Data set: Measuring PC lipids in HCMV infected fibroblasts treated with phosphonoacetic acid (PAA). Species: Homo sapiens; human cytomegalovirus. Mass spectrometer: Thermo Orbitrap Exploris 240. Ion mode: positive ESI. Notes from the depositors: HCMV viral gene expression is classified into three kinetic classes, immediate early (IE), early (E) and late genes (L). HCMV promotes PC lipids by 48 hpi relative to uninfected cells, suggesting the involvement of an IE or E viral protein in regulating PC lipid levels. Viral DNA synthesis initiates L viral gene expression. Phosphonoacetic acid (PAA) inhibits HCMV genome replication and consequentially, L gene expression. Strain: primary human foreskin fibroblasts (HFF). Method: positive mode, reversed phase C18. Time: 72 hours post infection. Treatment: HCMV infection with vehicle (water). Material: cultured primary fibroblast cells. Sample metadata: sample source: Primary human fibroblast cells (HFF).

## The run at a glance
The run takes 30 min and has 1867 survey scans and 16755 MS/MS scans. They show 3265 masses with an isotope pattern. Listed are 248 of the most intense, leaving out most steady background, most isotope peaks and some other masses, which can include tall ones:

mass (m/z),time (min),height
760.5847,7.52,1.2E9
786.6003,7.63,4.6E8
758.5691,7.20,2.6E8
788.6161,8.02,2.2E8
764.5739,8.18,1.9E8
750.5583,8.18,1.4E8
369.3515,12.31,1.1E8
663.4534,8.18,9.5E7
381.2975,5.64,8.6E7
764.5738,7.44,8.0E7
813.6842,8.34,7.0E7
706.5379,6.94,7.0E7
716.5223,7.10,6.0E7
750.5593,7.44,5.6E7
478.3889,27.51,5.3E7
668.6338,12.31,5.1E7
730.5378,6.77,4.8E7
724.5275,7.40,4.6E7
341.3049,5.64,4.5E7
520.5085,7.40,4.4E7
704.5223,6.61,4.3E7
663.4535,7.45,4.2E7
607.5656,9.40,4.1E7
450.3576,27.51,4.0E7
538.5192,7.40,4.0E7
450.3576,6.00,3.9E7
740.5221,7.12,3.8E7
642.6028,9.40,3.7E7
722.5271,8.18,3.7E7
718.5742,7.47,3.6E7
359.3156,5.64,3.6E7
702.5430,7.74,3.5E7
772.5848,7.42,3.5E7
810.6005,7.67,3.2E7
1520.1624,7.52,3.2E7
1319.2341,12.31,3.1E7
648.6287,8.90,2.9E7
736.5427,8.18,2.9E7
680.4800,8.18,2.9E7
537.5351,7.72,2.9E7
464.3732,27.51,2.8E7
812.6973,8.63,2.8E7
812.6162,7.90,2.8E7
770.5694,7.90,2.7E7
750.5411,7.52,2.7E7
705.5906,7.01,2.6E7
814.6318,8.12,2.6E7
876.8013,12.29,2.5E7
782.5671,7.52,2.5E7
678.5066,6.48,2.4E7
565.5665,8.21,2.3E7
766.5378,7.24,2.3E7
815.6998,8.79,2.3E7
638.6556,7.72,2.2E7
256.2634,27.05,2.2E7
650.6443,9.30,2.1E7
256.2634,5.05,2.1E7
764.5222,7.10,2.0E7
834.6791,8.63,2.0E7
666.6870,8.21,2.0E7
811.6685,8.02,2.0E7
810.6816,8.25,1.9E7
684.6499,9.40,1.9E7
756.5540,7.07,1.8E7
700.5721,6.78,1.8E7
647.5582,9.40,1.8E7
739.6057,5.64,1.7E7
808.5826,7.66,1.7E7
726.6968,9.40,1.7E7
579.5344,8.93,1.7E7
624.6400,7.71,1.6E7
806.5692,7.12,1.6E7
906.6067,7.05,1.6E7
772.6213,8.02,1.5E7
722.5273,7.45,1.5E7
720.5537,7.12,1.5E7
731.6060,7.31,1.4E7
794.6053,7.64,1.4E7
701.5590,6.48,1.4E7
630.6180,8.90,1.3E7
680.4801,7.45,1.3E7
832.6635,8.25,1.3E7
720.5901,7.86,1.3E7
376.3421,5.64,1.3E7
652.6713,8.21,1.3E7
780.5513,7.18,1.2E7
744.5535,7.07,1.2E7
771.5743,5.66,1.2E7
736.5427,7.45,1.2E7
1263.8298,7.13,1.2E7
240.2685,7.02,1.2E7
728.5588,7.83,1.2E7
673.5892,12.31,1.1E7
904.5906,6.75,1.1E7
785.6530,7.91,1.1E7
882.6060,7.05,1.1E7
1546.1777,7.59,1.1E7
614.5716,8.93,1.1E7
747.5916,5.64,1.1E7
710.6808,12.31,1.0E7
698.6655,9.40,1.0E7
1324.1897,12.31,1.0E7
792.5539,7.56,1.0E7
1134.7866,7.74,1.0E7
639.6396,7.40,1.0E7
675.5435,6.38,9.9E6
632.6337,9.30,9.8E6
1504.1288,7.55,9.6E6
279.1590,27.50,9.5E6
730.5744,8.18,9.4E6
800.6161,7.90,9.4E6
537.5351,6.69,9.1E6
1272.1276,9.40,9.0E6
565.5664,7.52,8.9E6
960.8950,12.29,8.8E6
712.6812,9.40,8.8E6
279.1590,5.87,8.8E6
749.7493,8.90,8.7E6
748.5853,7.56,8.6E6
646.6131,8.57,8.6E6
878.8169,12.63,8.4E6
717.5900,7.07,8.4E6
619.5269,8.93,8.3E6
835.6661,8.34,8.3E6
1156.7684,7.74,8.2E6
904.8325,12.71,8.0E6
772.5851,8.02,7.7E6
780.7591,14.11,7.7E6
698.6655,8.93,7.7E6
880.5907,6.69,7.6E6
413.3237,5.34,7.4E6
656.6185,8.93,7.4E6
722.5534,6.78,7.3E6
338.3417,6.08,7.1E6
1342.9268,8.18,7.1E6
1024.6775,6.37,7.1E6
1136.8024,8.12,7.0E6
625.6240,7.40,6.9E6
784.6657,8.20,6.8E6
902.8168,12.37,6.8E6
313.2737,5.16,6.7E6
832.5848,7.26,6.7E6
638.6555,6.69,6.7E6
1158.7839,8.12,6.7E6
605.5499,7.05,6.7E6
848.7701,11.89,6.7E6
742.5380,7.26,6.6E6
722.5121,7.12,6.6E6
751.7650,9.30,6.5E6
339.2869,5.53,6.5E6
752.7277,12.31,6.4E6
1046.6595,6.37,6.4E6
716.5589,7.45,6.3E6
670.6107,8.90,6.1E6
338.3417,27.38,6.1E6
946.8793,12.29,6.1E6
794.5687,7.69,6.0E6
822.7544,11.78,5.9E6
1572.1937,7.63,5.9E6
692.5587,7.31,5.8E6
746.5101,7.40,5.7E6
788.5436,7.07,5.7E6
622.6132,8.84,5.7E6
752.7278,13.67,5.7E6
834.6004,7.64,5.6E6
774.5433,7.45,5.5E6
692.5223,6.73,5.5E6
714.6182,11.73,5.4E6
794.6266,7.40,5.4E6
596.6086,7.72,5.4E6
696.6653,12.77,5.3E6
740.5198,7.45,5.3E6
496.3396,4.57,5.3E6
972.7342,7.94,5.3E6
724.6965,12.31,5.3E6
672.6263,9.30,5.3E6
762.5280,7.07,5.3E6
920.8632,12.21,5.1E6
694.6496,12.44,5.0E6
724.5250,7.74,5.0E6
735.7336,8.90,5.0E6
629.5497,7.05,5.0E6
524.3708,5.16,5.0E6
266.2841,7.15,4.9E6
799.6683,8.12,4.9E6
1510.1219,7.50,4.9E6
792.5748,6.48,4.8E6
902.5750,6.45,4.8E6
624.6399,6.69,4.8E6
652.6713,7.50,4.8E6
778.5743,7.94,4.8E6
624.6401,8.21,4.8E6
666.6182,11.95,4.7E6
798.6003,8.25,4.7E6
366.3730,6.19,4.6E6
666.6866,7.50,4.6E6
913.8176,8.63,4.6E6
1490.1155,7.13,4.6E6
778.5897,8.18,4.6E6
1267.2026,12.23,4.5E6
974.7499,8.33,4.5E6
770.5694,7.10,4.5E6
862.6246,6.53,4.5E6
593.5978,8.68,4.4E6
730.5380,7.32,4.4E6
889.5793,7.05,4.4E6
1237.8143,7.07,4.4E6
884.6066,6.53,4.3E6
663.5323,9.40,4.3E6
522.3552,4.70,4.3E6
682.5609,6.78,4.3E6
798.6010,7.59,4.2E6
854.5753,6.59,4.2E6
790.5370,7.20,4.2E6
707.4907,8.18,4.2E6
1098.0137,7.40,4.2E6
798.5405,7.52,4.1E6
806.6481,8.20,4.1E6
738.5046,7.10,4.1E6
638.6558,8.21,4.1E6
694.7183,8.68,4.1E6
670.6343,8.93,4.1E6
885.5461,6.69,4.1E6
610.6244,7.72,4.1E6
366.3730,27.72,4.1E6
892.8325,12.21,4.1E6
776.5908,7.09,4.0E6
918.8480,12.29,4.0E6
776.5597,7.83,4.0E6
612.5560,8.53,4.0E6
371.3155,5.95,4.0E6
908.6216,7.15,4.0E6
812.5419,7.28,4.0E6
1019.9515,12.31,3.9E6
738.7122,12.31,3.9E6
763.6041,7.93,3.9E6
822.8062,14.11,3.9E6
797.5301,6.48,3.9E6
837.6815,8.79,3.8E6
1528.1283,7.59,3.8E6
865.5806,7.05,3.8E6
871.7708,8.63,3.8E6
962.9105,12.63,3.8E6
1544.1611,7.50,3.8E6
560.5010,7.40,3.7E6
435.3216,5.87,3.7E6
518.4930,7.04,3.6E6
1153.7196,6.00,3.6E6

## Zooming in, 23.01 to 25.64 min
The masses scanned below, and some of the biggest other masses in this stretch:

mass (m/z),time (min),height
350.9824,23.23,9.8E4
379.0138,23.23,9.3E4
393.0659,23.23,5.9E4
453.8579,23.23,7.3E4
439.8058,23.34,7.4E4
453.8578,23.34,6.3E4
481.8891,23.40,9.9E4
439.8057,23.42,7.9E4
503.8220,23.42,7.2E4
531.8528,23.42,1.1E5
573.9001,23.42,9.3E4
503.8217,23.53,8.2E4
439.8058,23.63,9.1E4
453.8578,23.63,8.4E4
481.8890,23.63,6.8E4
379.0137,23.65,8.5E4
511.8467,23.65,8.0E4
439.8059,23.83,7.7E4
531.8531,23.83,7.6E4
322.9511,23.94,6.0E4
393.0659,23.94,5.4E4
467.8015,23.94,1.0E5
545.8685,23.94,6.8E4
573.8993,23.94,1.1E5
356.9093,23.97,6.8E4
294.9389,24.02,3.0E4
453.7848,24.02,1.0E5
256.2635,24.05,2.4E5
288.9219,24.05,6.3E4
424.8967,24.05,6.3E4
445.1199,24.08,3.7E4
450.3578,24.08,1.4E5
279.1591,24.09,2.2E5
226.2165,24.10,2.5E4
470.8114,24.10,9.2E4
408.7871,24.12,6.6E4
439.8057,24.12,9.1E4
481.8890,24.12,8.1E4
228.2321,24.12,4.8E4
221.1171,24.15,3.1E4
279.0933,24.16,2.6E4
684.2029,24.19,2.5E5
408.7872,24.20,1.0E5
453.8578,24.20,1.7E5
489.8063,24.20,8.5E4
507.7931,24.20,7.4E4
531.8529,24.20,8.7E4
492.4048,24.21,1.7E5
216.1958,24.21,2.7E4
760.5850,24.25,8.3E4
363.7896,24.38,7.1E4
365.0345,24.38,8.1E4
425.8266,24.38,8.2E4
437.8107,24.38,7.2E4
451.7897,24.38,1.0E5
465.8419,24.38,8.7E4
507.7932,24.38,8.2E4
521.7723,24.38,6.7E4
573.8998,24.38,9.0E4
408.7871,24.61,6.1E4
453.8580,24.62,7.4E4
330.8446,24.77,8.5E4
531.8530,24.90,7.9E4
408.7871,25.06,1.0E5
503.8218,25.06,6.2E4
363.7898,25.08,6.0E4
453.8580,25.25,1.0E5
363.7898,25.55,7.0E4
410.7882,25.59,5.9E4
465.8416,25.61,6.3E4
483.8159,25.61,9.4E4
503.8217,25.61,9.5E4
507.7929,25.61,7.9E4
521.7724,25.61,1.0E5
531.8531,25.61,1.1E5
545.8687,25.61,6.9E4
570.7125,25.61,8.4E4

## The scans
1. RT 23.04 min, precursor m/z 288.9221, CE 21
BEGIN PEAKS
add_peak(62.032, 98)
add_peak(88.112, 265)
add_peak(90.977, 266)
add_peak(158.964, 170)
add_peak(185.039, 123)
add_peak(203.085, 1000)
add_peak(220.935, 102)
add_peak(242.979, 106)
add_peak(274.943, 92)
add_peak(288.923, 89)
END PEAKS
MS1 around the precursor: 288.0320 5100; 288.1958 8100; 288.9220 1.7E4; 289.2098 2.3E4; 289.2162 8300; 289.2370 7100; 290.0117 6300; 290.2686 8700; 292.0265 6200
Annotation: Likely inorganic or metal-containing ion. The spectrum may be mixed.

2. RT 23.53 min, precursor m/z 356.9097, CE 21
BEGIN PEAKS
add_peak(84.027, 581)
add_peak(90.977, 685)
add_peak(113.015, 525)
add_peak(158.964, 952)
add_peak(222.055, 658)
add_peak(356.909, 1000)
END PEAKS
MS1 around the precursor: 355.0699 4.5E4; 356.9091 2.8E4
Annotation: Likely inorganic or metal-containing ion. A better scan would help confirm this.

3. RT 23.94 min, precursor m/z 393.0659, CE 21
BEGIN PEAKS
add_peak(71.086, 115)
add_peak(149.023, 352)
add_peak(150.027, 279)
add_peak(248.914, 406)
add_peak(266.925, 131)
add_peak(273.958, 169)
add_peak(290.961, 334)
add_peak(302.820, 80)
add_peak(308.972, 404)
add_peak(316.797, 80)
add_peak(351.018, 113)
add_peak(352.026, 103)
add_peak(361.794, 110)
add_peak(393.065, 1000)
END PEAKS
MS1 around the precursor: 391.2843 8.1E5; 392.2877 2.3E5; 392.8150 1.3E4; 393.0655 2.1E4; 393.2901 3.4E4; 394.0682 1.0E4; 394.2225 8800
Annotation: No annotation. The spectrum may be mixed.

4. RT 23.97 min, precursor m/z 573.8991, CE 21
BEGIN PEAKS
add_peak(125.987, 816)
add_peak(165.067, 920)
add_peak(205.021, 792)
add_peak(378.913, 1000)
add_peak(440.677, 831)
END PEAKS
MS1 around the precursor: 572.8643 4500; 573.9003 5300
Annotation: Likely inorganic or metal-containing ion.

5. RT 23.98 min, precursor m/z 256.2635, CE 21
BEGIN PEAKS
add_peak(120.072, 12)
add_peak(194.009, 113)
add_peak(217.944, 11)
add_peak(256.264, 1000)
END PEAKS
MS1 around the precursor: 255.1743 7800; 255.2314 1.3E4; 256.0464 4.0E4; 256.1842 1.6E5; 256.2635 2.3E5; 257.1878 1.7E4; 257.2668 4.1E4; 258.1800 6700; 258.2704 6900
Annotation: Ion formula probably C16H34NO+.

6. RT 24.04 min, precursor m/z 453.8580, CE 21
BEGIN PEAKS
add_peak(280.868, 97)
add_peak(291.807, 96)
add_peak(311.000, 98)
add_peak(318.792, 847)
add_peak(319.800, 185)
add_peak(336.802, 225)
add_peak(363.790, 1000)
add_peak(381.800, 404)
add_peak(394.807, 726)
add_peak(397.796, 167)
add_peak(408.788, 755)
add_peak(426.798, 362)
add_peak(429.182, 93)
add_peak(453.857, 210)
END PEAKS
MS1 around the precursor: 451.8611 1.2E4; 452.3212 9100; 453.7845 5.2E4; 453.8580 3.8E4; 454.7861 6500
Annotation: Likely inorganic or metal-containing ion. The spectrum may be mixed.

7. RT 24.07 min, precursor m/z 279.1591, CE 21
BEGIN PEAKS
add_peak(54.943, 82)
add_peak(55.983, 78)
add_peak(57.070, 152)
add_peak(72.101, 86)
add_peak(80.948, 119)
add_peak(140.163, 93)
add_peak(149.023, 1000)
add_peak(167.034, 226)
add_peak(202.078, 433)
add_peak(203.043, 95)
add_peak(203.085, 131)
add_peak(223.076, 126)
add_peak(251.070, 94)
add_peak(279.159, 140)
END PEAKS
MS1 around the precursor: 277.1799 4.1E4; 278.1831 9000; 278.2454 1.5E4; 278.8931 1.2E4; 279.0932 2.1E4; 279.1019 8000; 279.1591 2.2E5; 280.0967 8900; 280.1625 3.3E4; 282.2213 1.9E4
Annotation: Fragment formulas: 167.034 C8H7O4+, 149.023 C8H5O3+, 57.070 C4H9+. Composition C16H23O4+; not identified further. Class: Benzene and substituted derivatives.
Structure candidates for C16H22O4 [M+H]+, most likely first:
Diisobutyl phthalate, CC(C)COC(=O)c1ccccc1C(=O)OCC(C)C 0.06
Octyl hydrogen phthalate, CCCCCCCCOC(=O)c1ccccc1C(=O)O 0.04
other 0.90

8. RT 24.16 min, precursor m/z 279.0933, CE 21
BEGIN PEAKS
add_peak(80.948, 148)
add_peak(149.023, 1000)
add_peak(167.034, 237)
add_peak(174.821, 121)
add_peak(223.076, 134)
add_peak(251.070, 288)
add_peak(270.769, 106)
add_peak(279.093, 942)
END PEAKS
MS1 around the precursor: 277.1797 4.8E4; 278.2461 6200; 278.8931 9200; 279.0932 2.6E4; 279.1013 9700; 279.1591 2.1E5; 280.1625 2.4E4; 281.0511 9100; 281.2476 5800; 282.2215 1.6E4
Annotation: Ion formula probably C18H16OP+. A better scan would help confirm this. Some main peaks are unassigned, so the spectrum may be mixed. The spectrum may be mixed.

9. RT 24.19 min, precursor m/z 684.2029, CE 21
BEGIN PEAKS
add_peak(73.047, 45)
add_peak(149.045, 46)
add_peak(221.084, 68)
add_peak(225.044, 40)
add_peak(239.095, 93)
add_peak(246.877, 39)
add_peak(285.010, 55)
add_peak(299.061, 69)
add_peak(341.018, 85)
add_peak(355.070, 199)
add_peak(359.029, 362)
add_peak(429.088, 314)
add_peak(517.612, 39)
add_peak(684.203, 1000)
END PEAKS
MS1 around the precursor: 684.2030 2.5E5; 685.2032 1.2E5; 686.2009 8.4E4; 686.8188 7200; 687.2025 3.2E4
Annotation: Likely siloxane background ion.

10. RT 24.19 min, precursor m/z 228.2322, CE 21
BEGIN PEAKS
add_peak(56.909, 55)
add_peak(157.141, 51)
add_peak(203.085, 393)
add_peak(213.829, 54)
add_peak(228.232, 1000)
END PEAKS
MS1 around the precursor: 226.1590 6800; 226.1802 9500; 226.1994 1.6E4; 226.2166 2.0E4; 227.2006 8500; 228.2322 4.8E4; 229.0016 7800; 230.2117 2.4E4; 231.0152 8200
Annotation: Ion formula probably C14H30NO+.

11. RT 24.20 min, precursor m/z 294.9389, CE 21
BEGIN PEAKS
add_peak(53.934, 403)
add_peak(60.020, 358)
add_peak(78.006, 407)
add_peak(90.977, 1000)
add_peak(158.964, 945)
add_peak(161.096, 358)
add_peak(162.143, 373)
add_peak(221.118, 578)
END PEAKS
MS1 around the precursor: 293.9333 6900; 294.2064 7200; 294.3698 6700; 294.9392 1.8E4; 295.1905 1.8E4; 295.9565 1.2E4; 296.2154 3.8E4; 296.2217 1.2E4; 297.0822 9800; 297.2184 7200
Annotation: Likely salt cluster ion. A better scan would help confirm this. The spectrum may be mixed.

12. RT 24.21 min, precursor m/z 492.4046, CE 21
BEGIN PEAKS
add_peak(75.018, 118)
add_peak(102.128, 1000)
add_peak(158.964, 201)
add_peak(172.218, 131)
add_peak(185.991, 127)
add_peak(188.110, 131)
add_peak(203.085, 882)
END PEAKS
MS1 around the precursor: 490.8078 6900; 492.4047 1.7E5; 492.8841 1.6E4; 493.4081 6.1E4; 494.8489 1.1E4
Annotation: Likely CCCCCCNC(=O)CCC(C)C1CCC2C3C(O)CC4CC(O)CCC4(C)C3CC(O)C12C or a close isomer (C30H53NO4, [M+H]+).

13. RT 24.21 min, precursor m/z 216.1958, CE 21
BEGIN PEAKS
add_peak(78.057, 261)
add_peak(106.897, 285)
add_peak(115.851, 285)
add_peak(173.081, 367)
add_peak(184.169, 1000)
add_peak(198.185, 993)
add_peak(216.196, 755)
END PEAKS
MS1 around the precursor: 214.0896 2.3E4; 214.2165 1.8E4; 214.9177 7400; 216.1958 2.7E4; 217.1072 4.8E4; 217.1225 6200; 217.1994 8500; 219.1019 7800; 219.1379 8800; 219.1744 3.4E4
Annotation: Neutral losses: H2O to 198.185, CH4O to 184.169. Ion C12H26NO2+, likely [M+H]+ of C12H25NO2; structure open. A better scan would help confirm this.

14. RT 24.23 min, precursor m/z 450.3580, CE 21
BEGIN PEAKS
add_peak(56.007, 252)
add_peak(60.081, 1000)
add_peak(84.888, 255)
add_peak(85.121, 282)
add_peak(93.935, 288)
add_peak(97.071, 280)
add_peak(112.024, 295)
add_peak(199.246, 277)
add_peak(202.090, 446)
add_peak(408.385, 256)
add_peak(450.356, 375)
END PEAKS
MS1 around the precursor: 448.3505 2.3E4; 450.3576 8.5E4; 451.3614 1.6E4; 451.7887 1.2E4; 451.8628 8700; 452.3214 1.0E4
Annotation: Ion formula probably C27H48NO4+. A better scan would help confirm this. Some main peaks are unassigned, so the spectrum may be mixed.

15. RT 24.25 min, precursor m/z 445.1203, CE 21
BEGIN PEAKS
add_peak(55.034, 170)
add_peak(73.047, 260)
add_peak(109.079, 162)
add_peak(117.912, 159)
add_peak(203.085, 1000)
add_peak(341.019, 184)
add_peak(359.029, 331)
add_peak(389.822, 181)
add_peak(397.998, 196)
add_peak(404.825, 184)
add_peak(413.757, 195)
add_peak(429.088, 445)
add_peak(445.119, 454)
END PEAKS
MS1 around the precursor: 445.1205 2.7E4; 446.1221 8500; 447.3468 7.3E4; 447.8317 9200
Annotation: Likely siloxane background ion.

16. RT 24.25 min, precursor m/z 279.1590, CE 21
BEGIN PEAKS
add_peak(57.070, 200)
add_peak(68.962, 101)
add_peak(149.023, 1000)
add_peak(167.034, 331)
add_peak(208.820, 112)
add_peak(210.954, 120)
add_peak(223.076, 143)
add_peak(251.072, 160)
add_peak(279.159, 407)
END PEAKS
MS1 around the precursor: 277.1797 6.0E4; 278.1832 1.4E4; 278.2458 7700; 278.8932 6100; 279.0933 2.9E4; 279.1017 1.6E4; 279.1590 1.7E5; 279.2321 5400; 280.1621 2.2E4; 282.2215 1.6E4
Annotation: Assigned product ions: 167.034 C8H7O4+, 149.023 C8H5O3+, 57.070 C4H9+. [M+H]+ of C16H22O4; best candidate, uncertain: MEHP, CCCCC(CC)COC(=O)c1ccccc1C(=O)O.
Structure candidates for C16H22O4 [M+H]+, most likely first:
MEHP, CCCCC(CC)COC(=O)c1ccccc1C(=O)O 0.64
Octyl hydrogen phthalate, CCCCCCCCOC(=O)c1ccccc1C(=O)O 0.04
other 0.32

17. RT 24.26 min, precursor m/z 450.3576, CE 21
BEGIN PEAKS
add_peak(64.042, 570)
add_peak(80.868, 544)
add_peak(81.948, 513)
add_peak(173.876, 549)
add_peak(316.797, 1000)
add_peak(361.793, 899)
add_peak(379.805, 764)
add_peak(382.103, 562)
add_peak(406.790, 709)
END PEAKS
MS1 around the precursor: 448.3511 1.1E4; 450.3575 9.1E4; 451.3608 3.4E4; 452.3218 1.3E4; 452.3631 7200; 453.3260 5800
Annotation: Ion formula probably C27H48NO4+. A better scan would help confirm this. Some main peaks are unassigned, so the spectrum may be mixed.

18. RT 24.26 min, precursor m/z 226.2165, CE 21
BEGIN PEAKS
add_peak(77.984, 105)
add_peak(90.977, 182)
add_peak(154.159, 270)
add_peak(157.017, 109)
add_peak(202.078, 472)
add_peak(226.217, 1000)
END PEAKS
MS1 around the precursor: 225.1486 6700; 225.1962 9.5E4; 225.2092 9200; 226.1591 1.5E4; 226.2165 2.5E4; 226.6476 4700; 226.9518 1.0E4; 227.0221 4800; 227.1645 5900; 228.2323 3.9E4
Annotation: Ion formula probably C14H28NO+. A better scan would help confirm this.

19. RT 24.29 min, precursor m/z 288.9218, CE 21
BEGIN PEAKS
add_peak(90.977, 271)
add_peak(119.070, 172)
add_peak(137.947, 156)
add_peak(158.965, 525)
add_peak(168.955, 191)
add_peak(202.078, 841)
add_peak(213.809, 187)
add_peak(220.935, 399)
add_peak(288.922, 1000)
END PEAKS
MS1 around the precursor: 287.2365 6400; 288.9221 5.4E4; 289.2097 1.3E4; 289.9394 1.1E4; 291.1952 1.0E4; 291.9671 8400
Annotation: Likely inorganic or metal-containing ion.

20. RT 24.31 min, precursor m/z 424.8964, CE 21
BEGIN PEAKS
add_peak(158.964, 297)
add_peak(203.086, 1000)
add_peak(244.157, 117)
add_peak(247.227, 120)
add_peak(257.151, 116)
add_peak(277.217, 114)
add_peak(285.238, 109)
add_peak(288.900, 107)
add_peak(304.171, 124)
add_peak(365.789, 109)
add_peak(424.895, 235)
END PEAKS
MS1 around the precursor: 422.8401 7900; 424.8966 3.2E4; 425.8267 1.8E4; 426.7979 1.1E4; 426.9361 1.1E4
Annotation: Likely inorganic or metal-containing ion. A better scan would help confirm this.

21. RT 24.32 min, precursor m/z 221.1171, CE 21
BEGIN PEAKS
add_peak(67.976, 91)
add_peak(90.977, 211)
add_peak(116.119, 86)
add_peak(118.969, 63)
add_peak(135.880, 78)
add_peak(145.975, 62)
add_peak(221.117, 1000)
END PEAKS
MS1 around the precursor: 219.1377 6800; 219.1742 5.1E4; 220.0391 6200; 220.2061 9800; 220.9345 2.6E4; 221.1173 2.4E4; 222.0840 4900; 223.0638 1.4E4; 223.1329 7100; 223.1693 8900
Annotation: Ion formula probably C13H17O3+. May be an in-source fragment. The spectrum may be mixed.

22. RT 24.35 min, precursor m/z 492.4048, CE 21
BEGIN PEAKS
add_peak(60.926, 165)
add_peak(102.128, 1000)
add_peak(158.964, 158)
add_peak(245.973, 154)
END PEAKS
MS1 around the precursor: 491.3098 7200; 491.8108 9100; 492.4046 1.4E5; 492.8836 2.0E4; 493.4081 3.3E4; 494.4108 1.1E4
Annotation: Ion formula probably C30H54NO4+.

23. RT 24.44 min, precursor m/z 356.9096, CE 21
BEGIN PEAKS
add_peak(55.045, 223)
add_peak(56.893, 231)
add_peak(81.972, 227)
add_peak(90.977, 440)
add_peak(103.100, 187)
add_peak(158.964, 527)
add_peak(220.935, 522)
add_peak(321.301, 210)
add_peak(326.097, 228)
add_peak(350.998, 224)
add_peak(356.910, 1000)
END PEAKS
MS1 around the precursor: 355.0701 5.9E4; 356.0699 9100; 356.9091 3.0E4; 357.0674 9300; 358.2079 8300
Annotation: Likely inorganic or metal-containing ion. A better scan would help confirm this.

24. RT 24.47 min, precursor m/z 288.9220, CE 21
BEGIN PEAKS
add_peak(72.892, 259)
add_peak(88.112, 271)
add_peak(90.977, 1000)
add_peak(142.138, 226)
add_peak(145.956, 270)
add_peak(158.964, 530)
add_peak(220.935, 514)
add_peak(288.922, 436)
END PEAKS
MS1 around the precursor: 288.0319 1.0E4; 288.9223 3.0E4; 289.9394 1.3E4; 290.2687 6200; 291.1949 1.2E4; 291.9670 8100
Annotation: Likely inorganic or metal-containing ion.

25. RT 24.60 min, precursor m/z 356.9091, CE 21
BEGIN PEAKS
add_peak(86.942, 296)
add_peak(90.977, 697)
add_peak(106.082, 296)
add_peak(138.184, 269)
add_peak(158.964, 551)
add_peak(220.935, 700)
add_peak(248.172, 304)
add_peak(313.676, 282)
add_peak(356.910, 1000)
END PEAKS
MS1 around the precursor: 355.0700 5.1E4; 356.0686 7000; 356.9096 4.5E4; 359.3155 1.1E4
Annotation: Likely inorganic or metal-containing ion.

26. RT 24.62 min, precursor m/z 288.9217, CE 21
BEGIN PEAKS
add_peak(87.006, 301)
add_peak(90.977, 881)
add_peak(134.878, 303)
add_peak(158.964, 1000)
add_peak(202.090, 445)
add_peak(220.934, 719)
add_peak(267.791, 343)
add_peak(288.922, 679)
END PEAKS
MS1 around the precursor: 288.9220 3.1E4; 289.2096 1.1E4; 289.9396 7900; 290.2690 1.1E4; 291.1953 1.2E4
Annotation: Likely inorganic or metal-containing ion. A better scan would help confirm this.

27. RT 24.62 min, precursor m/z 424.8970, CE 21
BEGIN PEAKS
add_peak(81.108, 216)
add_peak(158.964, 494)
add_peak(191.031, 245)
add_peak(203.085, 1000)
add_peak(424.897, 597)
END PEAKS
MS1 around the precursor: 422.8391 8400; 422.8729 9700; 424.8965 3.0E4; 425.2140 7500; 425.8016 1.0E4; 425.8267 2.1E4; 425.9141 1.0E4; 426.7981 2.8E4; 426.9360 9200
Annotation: Likely inorganic or metal-containing ion. A better scan would help confirm this.

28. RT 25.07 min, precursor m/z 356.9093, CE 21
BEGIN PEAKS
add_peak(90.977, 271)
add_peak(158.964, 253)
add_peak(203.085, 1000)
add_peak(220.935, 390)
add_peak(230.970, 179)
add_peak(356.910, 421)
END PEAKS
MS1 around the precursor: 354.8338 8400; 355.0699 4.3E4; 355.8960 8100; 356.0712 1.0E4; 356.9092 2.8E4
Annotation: Likely inorganic or metal-containing ion.

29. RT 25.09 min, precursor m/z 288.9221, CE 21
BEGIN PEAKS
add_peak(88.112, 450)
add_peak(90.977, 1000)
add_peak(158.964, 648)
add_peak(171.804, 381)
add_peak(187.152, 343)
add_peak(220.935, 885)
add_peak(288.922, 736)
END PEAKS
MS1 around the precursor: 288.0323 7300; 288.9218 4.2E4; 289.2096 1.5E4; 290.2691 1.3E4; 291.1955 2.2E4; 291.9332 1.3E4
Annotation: Likely inorganic or metal-containing ion.

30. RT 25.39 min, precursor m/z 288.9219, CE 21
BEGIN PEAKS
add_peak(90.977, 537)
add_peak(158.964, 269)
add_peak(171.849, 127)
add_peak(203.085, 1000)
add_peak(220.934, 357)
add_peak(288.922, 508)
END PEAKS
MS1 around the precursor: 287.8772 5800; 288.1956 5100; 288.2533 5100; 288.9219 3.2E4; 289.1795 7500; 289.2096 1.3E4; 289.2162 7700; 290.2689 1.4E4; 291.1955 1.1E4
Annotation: Likely inorganic or metal-containing ion. The spectrum may be mixed.

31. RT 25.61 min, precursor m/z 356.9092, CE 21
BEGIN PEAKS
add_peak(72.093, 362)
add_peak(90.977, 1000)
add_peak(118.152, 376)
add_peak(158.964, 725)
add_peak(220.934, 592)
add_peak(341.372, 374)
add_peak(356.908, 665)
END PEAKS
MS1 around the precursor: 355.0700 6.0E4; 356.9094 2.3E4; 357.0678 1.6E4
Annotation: Likely inorganic or metal-containing ion.

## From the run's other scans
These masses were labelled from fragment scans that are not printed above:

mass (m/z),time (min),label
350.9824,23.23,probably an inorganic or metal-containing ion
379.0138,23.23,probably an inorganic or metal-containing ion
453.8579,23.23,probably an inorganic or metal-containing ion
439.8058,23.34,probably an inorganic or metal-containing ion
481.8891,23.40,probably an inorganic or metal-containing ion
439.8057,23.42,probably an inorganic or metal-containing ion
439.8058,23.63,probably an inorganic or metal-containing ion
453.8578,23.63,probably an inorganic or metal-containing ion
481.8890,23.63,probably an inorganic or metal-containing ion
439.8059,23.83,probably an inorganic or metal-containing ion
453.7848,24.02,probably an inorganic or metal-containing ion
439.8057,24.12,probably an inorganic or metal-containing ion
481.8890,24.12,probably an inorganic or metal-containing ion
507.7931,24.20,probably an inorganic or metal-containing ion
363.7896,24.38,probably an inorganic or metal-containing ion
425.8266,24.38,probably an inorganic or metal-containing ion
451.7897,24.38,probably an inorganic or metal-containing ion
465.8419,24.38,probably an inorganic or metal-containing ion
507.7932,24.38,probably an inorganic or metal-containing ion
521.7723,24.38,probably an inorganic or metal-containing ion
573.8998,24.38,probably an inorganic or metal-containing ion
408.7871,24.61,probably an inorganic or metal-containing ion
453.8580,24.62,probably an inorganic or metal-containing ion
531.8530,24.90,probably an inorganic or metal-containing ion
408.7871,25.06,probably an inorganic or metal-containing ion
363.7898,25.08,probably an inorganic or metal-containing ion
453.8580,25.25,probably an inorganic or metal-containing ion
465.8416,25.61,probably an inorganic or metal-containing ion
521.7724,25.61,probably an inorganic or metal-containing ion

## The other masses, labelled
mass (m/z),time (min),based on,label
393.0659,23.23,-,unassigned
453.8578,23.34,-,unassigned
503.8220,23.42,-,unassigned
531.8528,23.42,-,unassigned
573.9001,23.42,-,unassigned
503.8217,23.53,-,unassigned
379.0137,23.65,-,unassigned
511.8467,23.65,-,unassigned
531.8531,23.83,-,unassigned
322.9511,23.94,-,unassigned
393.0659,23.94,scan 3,unassigned
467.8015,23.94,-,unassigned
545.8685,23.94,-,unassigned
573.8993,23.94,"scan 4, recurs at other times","probably an inorganic or metal-containing ion (perhaps background, or a peak's tail)"
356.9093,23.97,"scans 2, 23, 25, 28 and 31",probably an inorganic or metal-containing ion
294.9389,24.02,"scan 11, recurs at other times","probably a salt cluster ion (perhaps background, or a peak's tail)"
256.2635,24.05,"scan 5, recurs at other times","tentatively C16H34NO+ (perhaps background, or a peak's tail)"
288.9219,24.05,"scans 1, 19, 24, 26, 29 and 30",probably an inorganic or metal-containing ion
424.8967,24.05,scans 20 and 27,probably an inorganic or metal-containing ion
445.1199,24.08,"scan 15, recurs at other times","probably a siloxane background ion (perhaps background, or a peak's tail)"
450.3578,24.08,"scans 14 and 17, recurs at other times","tentatively C27H48NO4+ (the spectrum may be mixed) (perhaps background, or a peak's tail)"
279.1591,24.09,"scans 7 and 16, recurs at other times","tentatively MEHP, C16H22O4 [M+H]+, usually a lab contaminant (perhaps background, or a peak's tail)"
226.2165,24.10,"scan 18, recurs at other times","tentatively C14H28NO+ (perhaps background, or a peak's tail)"
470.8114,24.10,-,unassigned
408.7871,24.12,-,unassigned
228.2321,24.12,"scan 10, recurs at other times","tentatively C14H30NO+ (perhaps background, or a peak's tail)"
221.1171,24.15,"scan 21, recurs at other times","tentatively C13H17O3+ (the spectrum may be mixed) (perhaps background, or a peak's tail)"
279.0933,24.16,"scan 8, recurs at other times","tentatively C18H16OP+ (the spectrum may be mixed) (perhaps background, or a peak's tail)"
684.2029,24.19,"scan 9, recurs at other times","probably a siloxane background ion (perhaps background, or a peak's tail)"
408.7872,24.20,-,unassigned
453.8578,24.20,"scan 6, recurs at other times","probably an inorganic or metal-containing ion (perhaps background, or a peak's tail)"
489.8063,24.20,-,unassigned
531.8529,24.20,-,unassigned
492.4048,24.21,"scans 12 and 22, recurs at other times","likely CCCCCCNC(=O)CCC(C)C1CCC2C3C(O)CC4CC(O)CCC4(C)C3CC(O)C12C or an isomer, C30H53NO4 [M+H]+ (perhaps background, or a peak's tail)"
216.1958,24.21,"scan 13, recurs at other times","probably C12H25NO2 [M+H]+ (perhaps background, or a peak's tail)"
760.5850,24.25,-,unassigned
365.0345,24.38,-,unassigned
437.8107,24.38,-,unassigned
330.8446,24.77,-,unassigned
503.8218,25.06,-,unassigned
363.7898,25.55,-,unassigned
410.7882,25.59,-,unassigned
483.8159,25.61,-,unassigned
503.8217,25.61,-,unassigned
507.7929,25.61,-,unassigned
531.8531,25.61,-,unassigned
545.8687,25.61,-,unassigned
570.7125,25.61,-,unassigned